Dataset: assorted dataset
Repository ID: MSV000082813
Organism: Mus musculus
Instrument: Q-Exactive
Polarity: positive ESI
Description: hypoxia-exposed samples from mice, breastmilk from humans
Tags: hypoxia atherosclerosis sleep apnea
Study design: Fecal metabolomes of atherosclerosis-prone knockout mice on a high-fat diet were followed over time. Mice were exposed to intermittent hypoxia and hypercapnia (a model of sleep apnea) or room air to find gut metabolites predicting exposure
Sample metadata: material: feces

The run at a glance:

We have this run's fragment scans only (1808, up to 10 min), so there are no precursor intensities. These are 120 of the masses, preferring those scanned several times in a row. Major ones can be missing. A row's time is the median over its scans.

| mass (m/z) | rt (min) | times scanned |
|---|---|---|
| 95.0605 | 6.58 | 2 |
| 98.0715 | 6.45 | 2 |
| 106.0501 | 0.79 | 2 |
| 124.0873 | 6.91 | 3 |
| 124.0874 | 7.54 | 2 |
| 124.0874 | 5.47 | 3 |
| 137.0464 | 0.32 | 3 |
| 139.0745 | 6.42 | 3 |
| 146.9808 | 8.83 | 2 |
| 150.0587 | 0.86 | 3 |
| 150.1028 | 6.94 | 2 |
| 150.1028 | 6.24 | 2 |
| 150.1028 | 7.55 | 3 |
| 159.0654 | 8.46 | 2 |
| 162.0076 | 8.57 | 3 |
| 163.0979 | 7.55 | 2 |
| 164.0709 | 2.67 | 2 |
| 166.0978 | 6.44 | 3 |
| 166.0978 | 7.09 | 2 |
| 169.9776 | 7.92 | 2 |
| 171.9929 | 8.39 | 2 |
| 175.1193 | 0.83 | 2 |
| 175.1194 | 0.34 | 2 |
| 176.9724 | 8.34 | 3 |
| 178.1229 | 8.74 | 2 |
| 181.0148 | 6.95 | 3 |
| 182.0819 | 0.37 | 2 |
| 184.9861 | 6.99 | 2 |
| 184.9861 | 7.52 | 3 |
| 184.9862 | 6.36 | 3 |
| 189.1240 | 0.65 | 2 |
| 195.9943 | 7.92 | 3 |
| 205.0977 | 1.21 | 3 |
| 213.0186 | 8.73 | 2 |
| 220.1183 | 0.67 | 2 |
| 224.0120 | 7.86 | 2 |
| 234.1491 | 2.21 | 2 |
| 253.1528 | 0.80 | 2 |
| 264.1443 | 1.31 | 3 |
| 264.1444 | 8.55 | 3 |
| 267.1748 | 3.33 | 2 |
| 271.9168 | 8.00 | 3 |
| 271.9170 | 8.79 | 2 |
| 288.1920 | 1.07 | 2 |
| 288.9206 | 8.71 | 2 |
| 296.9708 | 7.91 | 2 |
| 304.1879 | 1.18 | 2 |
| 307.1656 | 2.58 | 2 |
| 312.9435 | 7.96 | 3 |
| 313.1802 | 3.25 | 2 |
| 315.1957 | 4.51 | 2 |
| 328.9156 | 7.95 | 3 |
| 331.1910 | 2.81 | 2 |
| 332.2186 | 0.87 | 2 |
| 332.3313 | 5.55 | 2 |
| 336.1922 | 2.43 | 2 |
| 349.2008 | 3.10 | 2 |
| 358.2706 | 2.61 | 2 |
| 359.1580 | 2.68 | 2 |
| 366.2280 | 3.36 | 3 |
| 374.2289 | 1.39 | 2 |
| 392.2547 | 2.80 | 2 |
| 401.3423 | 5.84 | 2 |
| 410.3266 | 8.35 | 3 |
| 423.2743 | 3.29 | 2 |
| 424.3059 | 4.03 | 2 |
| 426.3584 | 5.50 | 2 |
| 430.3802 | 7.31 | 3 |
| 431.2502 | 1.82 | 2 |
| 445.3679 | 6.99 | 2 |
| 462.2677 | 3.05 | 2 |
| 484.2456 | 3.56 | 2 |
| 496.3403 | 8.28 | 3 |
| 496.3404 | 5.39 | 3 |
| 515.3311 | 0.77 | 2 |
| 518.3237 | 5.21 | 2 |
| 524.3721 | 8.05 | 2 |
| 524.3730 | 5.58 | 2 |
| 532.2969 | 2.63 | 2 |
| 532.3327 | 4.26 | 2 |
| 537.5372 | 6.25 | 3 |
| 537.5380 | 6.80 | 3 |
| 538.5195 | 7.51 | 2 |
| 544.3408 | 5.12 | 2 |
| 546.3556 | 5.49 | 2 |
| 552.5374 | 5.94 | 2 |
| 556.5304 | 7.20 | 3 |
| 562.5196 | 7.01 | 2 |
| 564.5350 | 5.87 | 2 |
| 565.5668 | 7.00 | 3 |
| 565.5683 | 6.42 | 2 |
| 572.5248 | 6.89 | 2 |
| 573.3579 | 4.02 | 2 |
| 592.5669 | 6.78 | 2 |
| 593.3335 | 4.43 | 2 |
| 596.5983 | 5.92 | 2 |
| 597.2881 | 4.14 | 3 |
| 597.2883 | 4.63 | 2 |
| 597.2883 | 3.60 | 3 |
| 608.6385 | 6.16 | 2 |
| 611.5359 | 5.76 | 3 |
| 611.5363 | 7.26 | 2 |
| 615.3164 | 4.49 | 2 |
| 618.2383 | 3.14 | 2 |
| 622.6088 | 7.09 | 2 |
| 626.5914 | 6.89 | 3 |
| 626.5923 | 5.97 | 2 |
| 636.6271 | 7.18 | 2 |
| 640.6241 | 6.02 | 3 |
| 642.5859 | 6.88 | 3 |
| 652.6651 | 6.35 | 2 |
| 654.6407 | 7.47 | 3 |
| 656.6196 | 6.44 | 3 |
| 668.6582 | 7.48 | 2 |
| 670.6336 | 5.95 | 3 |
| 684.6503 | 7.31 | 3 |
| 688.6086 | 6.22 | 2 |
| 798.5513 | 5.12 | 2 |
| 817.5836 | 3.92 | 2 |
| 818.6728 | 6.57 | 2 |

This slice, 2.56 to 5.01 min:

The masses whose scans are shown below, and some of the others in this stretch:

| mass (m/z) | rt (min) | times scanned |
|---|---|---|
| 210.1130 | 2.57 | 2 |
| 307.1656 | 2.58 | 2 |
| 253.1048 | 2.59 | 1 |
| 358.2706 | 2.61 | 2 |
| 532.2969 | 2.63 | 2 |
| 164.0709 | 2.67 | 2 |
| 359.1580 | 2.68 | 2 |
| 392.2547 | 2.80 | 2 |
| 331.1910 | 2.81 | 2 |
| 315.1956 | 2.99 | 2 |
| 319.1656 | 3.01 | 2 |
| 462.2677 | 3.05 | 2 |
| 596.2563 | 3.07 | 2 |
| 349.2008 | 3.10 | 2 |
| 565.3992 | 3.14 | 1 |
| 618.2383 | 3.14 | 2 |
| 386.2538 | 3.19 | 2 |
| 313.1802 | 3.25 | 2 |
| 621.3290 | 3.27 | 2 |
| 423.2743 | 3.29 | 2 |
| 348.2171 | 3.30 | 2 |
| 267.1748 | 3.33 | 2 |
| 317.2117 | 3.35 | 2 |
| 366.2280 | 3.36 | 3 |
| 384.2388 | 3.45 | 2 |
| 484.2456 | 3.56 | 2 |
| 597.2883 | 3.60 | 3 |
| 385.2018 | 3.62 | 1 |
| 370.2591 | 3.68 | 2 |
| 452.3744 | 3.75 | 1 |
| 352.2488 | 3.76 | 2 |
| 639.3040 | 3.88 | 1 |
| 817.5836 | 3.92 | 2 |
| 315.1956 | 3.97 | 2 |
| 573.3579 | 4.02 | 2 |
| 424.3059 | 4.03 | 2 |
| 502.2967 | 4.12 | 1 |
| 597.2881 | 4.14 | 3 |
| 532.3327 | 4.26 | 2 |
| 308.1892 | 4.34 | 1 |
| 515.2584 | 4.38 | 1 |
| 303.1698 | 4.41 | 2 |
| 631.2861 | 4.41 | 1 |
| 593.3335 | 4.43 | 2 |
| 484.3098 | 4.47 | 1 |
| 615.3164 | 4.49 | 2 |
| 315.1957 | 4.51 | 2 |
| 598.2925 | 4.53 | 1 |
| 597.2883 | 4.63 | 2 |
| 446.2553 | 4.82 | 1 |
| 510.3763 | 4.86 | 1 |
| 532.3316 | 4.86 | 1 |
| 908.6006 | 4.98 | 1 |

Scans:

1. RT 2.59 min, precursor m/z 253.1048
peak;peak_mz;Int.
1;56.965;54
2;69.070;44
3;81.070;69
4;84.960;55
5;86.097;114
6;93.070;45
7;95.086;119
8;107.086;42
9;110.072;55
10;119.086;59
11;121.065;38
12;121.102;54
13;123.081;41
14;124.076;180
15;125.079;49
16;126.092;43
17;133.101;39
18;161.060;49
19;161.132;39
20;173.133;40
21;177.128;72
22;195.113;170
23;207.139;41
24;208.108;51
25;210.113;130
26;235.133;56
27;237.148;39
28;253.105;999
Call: Fragments with one fitting formula: 124.076 C7H10NO+, 123.081 C8H11O+, 121.102 C9H13+, 110.072 C5H8N3+, 107.086 C8H11+, 95.086 C7H11+, 93.070 C7H9+, 86.097 C5H12N+, 81.070 C6H9+, 69.070 C5H9+.

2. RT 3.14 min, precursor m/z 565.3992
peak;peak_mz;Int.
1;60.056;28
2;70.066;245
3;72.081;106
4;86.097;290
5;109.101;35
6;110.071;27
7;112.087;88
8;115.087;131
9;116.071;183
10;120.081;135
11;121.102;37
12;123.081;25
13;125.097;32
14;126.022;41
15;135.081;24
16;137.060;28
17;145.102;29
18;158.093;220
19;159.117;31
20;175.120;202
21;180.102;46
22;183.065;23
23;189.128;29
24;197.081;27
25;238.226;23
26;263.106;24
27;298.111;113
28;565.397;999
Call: [M+H]+ of C30H52N4O6; a weak lead is Arg-CA, CC(CCC(=O)NC(CCCNC(=N)N)C(=O)O)C1CCC2C3C(O)CC4CC(O)CCC4(C)C3CC(O)C12C or something close to it. Estimated probability 0.61. Likely class: Steroids and steroid derivatives.
Peak assignments:
70.066 C4H8N+
72.081 C4H10N+
86.097 C5H12N+
109.101 C8H13+
110.071 C5H8N3+
112.087 C5H10N3+
115.087 C5H11N2O+
116.071 C5H10NO2+
120.081 C8H10N+
121.102 C9H13+
123.081 C8H11O+
125.097 C8H13O+
135.081 C9H11O+
137.060 C8H9O2+
145.102 C11H13+
158.093 C6H12N3O2+
159.117 C12H15+
175.120 C6H15N4O2+
180.102 C10H14NO2+
183.065 C9H11O4+
189.128 C13H17O+
197.081 C10H13O4+
565.397 precursor

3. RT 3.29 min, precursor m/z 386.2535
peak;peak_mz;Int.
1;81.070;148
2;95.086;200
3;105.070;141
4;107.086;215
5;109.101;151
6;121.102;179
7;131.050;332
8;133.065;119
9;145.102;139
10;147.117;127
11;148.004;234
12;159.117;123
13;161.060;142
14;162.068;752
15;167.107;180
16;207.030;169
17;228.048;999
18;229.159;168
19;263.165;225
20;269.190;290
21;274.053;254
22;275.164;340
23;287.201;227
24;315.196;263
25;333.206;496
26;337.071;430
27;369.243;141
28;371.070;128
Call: C20H36NO6+; most likely C20H32O6 as [M+NH4]+. No structure assigned. A better scan would help confirm this. Estimated probability 0.87.
Peak assignments:
81.070 C6H9+
95.086 C7H11+
105.070 C8H9+
107.086 C8H11+
109.101 C8H13+
121.102 C9H13+
131.050 C9H7O+
133.065 C9H9O+
145.102 C11H13+
147.117 C11H15+
159.117 C12H15+
161.060 C10H9O2+
162.068 C10H10O2+•
167.107 C10H15O2+
269.190 C19H25O+
275.164 C17H23O3+
287.201 C19H27O2+
315.196 C20H27O3+
333.206 C20H29O4+ loss of 2 H2O + NH3

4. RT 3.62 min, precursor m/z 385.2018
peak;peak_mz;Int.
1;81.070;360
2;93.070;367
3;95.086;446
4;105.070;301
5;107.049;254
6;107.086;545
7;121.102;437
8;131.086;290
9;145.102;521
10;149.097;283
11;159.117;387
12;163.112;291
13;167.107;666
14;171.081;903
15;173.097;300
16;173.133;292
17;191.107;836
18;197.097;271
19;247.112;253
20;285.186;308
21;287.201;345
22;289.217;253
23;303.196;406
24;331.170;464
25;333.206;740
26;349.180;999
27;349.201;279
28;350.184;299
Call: Ion formula probably C23H29O5+. Estimated probability 0.78.
Peak assignments:
81.070 C6H9+
93.070 C7H9+
95.086 C7H11+
105.070 C8H9+
107.049 C7H7O+
107.086 C8H11+
121.102 C9H13+
131.086 C10H11+
145.102 C11H13+
149.097 C10H13O+
159.117 C12H15+
163.112 C11H15O+
167.107 C10H15O2+
171.081 C12H11O+
173.097 C12H13O+
173.133 C13H17+
191.107 C12H15O2+ loss of C11H14O3
197.097 C14H13O+ loss of C9H16O4
285.186 C19H25O2+ loss of C4H4O3
287.201 C19H27O2+ loss of C4H2O3
303.196 C19H27O3+ loss of C4H2O2
331.170 C23H23O2+ loss of 3 H2O
349.180 C23H25O3+ loss of 2 H2O

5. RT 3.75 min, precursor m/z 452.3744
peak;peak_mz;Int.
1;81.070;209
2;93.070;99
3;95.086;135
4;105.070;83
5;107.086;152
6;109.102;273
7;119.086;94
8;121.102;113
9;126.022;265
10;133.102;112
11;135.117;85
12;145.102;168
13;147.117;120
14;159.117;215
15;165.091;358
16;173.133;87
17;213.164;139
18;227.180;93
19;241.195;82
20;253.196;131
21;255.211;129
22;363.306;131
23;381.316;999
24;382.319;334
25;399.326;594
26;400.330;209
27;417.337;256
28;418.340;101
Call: C27H50NO4+; most likely C27H46O4 as [M+NH4]+. No structure assigned. Estimated probability 0.97. Likely class: Steroids and steroid derivatives.
Ranked candidates for C27H46O4 [M+NH4]+:
3alpha,7alpha,12alpha-trihydroxy-5beta-cholestan-26-al, CC(C=O)CCCC(C)C1CCC2C3C(O)CC4CC(O)CCC4(C)C3CC(O)C12C: 0.12
5-Cholestene-3beta,7alpha,12alpha,25-tetrol, CC(CCCC(C)(C)O)C1CCC2C3C(O)C=C4CC(O)CCC4(C)C3CC(O)C12C: 0.04
CC(CCC(O)C(C)(C)O)C1CCC2C3C(O)CC4CC(=O)CCC4(C)C3CCC12C: 0.03
other: 0.81
Peak assignments:
81.070 C6H9+
93.070 C7H9+
95.086 C7H11+
105.070 C8H9+
107.086 C8H11+
109.102 C8H13+
119.086 C9H11+
121.102 C9H13+
133.102 C10H13+
135.117 C10H15+
145.102 C11H13+
147.117 C11H15+
159.117 C12H15+
165.091 C10H13O2+
173.133 C13H17+
213.164 C16H21+
227.180 C17H23+
241.195 C18H25+
363.306 C27H39+
381.316 C27H41O+
399.326 C27H43O2+ loss of 2 H2O + NH3
417.337 C27H45O3+ loss of H2O + NH3

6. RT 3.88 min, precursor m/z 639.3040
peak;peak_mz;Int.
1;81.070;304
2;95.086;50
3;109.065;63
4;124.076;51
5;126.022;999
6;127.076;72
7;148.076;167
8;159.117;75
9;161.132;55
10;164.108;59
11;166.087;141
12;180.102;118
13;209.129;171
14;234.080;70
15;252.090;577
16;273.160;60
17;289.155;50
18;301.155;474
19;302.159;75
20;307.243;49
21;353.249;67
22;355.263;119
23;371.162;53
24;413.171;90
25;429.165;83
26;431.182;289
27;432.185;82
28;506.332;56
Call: Fragments with one fitting formula: 164.108 C10H14NO+, 161.132 C12H17+, 159.117 C12H15+, 127.076 C7H11O2+, 124.076 C7H10NO+, 109.065 C7H9O+, 81.070 C6H9+.

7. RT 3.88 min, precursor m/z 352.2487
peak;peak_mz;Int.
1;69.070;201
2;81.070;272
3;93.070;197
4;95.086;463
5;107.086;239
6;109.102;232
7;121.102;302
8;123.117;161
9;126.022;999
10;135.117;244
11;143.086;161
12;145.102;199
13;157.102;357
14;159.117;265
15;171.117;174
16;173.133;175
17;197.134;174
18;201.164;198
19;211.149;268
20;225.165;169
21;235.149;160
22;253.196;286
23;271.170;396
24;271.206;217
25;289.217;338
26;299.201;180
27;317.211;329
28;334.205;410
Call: C20H34NO4+; most likely C20H30O4 as [M+NH4]+. No structure assigned. Estimated probability 0.91.
Ranked candidates for C20H30O4 [M+NH4]+:
CC1(C(=O)O)CCCC2(C)C3CCC4CC3(CCC12)CC4C(=O)O: 0.06
CC1(O)C(=O)C23CCC4C(C)(C(=O)O)CCCC4(C)C2CCC1C3: 0.06
Agathic acid, C=C1CCC2C(C)(C(=O)O)CCCC2(C)C1CCC(C)=CC(=O)O: 0.05
CC(C)C1(O)C=C2C(=O)CC3C(C)(C(=O)O)CCCC3(C)C2CC1: 0.04
Cassaic acid, CC1C(=CC(=O)O)CCC2C1C(=O)CC1C(C)(C)C(O)CCC21C: 0.03
other: 0.76
Peak assignments:
69.070 C5H9+
81.070 C6H9+
93.070 C7H9+
95.086 C7H11+
107.086 C8H11+
109.102 C8H13+
121.102 C9H13+
123.117 C9H15+
135.117 C10H15+
143.086 C11H11+
145.102 C11H13+
157.102 C12H13+
159.117 C12H15+ loss of C8H19NO4
171.117 C13H15+
173.133 C13H17+ loss of C7H17NO4
201.164 C15H21+ loss of C5H13NO4
225.165 C17H21+
235.149 C18H19+
253.196 C19H25+
271.170 C18H23O2+
271.206 C19H27O+
289.217 C19H29O2+ loss of CH5NO2
299.201 C20H27O2+ loss of 2 H2O + NH3
317.211 C20H29O3+ loss of H2O + NH3

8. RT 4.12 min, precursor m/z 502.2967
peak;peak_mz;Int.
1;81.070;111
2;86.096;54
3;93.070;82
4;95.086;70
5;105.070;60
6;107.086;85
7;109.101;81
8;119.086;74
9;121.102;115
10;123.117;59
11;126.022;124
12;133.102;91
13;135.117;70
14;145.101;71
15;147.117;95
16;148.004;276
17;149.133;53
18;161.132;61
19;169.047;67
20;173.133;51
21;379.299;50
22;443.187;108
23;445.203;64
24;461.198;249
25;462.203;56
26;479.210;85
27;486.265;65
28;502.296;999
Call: Fragments with one fitting formula: 173.133 C13H17+, 161.132 C12H17+, 149.133 C11H17+, 147.117 C11H15+, 145.101 C11H13+, 135.117 C10H15+, 133.102 C10H13+, 123.117 C9H15+, 121.102 C9H13+, 119.086 C9H11+, 109.101 C8H13+, 107.086 C8H11+, 105.070 C8H9+, 95.086 C7H11+, 93.070 C7H9+, 86.096 C5H12N+, 81.070 C6H9+.

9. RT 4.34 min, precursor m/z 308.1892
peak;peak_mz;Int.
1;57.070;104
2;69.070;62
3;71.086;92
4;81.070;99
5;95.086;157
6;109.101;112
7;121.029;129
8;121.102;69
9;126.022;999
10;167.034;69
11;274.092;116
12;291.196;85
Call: C14H30NO4S+; most likely C14H29NO4S as [M+H]+. No structure assigned. Estimated probability 0.95. Likely class: Fatty Acyls.
Ranked candidates for C14H29NO4S [M+H]+:
Tau-C12:0, CCCCCCCCCCCC(=O)NCCS(=O)(=O)O: 0.20
other: 0.80
Peak assignments:
57.070 C4H9+
69.070 C5H9+
71.086 C5H11+
81.070 C6H9+
95.086 C7H11+
109.101 C8H13+
121.029 C7H5O2+
121.102 C9H13+
126.022 C2H8NO3S+ loss of C12H22O

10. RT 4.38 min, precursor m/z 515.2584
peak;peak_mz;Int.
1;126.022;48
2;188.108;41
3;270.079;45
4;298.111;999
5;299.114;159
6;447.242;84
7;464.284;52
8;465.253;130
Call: Candidate ion formulas, none certain: C28H39N2O5S+ 0.09.

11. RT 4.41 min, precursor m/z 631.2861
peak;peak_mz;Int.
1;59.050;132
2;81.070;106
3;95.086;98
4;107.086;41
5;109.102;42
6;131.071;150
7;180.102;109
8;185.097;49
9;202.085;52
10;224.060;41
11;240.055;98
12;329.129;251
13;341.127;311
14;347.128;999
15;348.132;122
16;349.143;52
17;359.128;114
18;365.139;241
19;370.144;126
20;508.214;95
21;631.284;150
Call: Fragments with one fitting formula: 131.071 C6H11O3+, 95.086 C7H11+, 81.070 C6H9+, 59.050 C3H7O+.

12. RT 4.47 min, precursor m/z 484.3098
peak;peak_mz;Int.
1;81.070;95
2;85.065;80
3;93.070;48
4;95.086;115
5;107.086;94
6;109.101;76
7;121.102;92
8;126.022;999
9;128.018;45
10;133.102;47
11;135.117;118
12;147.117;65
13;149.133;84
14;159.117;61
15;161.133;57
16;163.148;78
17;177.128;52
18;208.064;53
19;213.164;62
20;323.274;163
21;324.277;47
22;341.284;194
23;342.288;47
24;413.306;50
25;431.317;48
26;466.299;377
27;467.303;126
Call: Level 2: Taurolithocholic acid | C26H45NO5S | [M+H]+ | CC(CCC(=O)NCCS(=O)(=O)O)C1CCC2C3CCC4CC(O)CCC4(C)C3CCC12C. Class: Steroids and steroid derivatives.
Peak assignments:
81.070 C6H9+
85.065 C5H9O+
93.070 C7H9+
95.086 C7H11+
107.086 C8H11+
109.101 C8H13+
121.102 C9H13+
126.022 C2H8NO3S+
133.102 C10H13+
135.117 C10H15+
147.117 C11H15+
149.133 C11H17+
159.117 C12H15+
161.133 C12H17+
163.148 C12H19+
177.128 C12H17O+
208.064 C7H14NO4S+
213.164 C16H21+
323.274 C24H35+
341.284 C24H37O+
466.299 C26H44NO4S+ loss of H2O

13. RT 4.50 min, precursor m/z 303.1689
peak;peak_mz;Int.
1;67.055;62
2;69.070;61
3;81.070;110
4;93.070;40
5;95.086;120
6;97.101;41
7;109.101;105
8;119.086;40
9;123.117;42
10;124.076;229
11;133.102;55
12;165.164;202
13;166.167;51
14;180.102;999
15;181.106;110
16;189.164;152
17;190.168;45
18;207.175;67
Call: Fragments with one fitting formula: 165.164 C12H21+, 133.102 C10H13+, 124.076 C7H10NO+, 109.101 C8H13+, 95.086 C7H11+, 81.070 C6H9+, 69.070 C5H9+, 67.055 C5H7+.

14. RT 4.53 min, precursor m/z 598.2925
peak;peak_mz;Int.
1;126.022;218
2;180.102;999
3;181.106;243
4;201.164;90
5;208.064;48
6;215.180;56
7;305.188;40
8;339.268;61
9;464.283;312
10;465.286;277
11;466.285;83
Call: Likely Taurochenodeoxycholic acid 3-sulfate, CC(CCC(=O)NCCS(=O)(=O)O)C1CCC2C3C(O)CC4CC(OS(=O)(=O)O)CCC4(C)C3CCC12C or a close isomer (C26H45NO9S2, [M+NH4]+). The selected precursor is its M+1 isotope peak. Estimated probability 0.71.

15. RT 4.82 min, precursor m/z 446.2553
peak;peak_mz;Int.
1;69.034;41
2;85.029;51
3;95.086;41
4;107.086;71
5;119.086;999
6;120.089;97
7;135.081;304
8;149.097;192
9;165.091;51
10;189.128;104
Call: C25H36NO6+; most likely C25H32O6 as [M+NH4]+. No structure assigned. A better scan would help confirm this. Estimated probability 0.76.
Ranked candidates for C25H32O6 [M+NH4]+:
Cc1ccc(C2OC(C(O)CO)C3OC(c4ccc(C)c(C)c4)OC(C)C3O2)cc1C: 0.11
Cc1ccc(C2OC3COC(c4ccc(C(C)C)cc4)OC3C(C(O)CO)O2)cc1C: 0.07
Cc1ccc(C2OCC3OC(c4ccc(C(C)C)cc4)OC(C(O)CO)C3O2)cc1C: 0.04
other: 0.78
Peak assignments:
69.034 C4H5O+
85.029 C4H5O2+
95.086 C7H11+
107.086 C8H11+
119.086 C9H11+
135.081 C9H11O+
149.097 C10H13O+
165.091 C10H13O2+
189.128 C13H17O+

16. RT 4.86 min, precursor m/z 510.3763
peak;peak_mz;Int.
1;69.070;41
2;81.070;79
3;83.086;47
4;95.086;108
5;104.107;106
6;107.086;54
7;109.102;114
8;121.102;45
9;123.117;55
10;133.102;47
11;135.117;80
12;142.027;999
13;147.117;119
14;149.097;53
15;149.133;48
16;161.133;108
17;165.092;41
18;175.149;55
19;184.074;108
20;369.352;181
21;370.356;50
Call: Fragments with one fitting formula: 161.133 C12H17+, 149.097 C10H13O+, 147.117 C11H15+, 135.117 C10H15+, 123.117 C9H15+, 109.102 C8H13+, 107.086 C8H11+, 104.107 C5H14NO+, 95.086 C7H11+, 81.070 C6H9+.

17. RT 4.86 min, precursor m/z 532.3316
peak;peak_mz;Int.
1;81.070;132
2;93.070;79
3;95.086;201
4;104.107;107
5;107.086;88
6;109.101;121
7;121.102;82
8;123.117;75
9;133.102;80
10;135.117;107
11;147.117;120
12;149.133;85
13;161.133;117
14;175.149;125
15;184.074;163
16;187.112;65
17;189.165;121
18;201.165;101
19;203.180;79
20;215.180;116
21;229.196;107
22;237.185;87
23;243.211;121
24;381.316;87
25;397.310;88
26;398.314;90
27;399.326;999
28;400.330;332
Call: Fragments with one fitting formula: 161.133 C12H17+, 149.133 C11H17+, 147.117 C11H15+, 135.117 C10H15+, 133.102 C10H13+, 123.117 C9H15+, 121.102 C9H13+, 109.101 C8H13+, 107.086 C8H11+, 104.107 C5H14NO+, 95.086 C7H11+, 93.070 C7H9+, 81.070 C6H9+.

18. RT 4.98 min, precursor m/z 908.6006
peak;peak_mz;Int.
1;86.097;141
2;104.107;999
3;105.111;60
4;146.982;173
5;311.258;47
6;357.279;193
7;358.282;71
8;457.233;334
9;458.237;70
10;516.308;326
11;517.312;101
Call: Fragments with one fitting formula: 104.107 C5H14NO+, 86.097 C5H12N+.

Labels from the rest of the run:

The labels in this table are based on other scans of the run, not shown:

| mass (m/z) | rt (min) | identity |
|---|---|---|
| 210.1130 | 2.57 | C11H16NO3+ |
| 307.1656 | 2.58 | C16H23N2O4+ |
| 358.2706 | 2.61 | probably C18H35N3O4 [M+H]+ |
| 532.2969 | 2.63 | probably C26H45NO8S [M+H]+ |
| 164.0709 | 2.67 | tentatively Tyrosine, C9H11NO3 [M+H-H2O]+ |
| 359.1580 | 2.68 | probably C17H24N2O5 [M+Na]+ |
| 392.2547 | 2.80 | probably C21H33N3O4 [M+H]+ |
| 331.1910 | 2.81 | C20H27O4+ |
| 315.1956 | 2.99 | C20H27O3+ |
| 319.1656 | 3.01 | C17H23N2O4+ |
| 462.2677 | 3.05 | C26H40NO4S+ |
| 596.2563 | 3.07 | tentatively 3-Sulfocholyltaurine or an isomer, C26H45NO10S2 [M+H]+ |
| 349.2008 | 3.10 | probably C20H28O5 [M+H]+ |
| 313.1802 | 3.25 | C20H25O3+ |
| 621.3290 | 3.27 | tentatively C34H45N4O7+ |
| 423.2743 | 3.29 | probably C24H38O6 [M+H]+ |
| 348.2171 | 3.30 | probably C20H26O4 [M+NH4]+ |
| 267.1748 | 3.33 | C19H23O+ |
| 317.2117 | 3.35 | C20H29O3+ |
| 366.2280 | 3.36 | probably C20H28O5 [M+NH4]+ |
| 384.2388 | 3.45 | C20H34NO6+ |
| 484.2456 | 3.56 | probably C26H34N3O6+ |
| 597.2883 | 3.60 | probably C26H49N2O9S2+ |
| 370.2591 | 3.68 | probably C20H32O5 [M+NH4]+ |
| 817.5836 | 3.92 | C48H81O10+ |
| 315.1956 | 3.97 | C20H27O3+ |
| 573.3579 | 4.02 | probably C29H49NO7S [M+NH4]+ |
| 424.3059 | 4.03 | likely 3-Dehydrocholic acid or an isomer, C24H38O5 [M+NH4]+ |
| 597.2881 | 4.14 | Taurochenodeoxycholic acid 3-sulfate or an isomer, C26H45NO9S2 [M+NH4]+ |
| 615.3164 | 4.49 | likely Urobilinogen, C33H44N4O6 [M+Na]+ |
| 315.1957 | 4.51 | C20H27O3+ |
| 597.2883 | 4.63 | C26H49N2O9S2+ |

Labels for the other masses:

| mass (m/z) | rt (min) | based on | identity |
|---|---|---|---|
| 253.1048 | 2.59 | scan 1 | unassigned |
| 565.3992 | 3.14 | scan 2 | tentatively Arg-CA or an isomer, C30H52N4O6 [M+H]+ |
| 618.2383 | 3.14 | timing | probably [M+Na]+ of the molecule that gives 596.2563 (tentatively 3-Sulfocholyltaurine or an isomer) |
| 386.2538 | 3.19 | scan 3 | probably C20H32O6 [M+NH4]+ |
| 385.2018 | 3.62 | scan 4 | tentatively C23H29O5+ |
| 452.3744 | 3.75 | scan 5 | probably C27H46O4 [M+NH4]+ |
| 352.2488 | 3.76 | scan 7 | probably C20H30O4 [M+NH4]+ |
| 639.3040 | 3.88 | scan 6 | unassigned |
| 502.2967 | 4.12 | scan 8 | unassigned |
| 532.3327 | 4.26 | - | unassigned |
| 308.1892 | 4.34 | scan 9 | probably C14H29NO4S [M+H]+ |
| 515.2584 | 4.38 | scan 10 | unassigned |
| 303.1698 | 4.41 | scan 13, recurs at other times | unassigned (perhaps background, or a peak's tail) |
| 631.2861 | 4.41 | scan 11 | unassigned |
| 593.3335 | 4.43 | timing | probably [M+H]+ of the molecule that gives 615.3164 (likely Urobilinogen) |
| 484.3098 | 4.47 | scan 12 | putatively Taurolithocholic acid, C26H45NO5S [M+H]+ |
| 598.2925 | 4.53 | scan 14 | perhaps an isotope peak of C26H49N2O9S2+ |
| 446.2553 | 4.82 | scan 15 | probably C25H32O6 [M+NH4]+ |
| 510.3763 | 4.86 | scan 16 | unassigned |
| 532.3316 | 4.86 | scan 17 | unassigned |
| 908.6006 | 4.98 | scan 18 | unassigned |

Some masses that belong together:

- At 3.07 min, 2 masses probably come from one molecule, tentatively 3-Sulfocholyltaurine or an isomer (C26H45NO10S2): 596.2563 [M+H]+ and 618.2383 [M+Na]+.
- At 4.49 min, 2 masses probably come from one molecule, likely Urobilinogen (C33H44N4O6): 615.3164 [M+Na]+ and 593.3335 [M+H]+.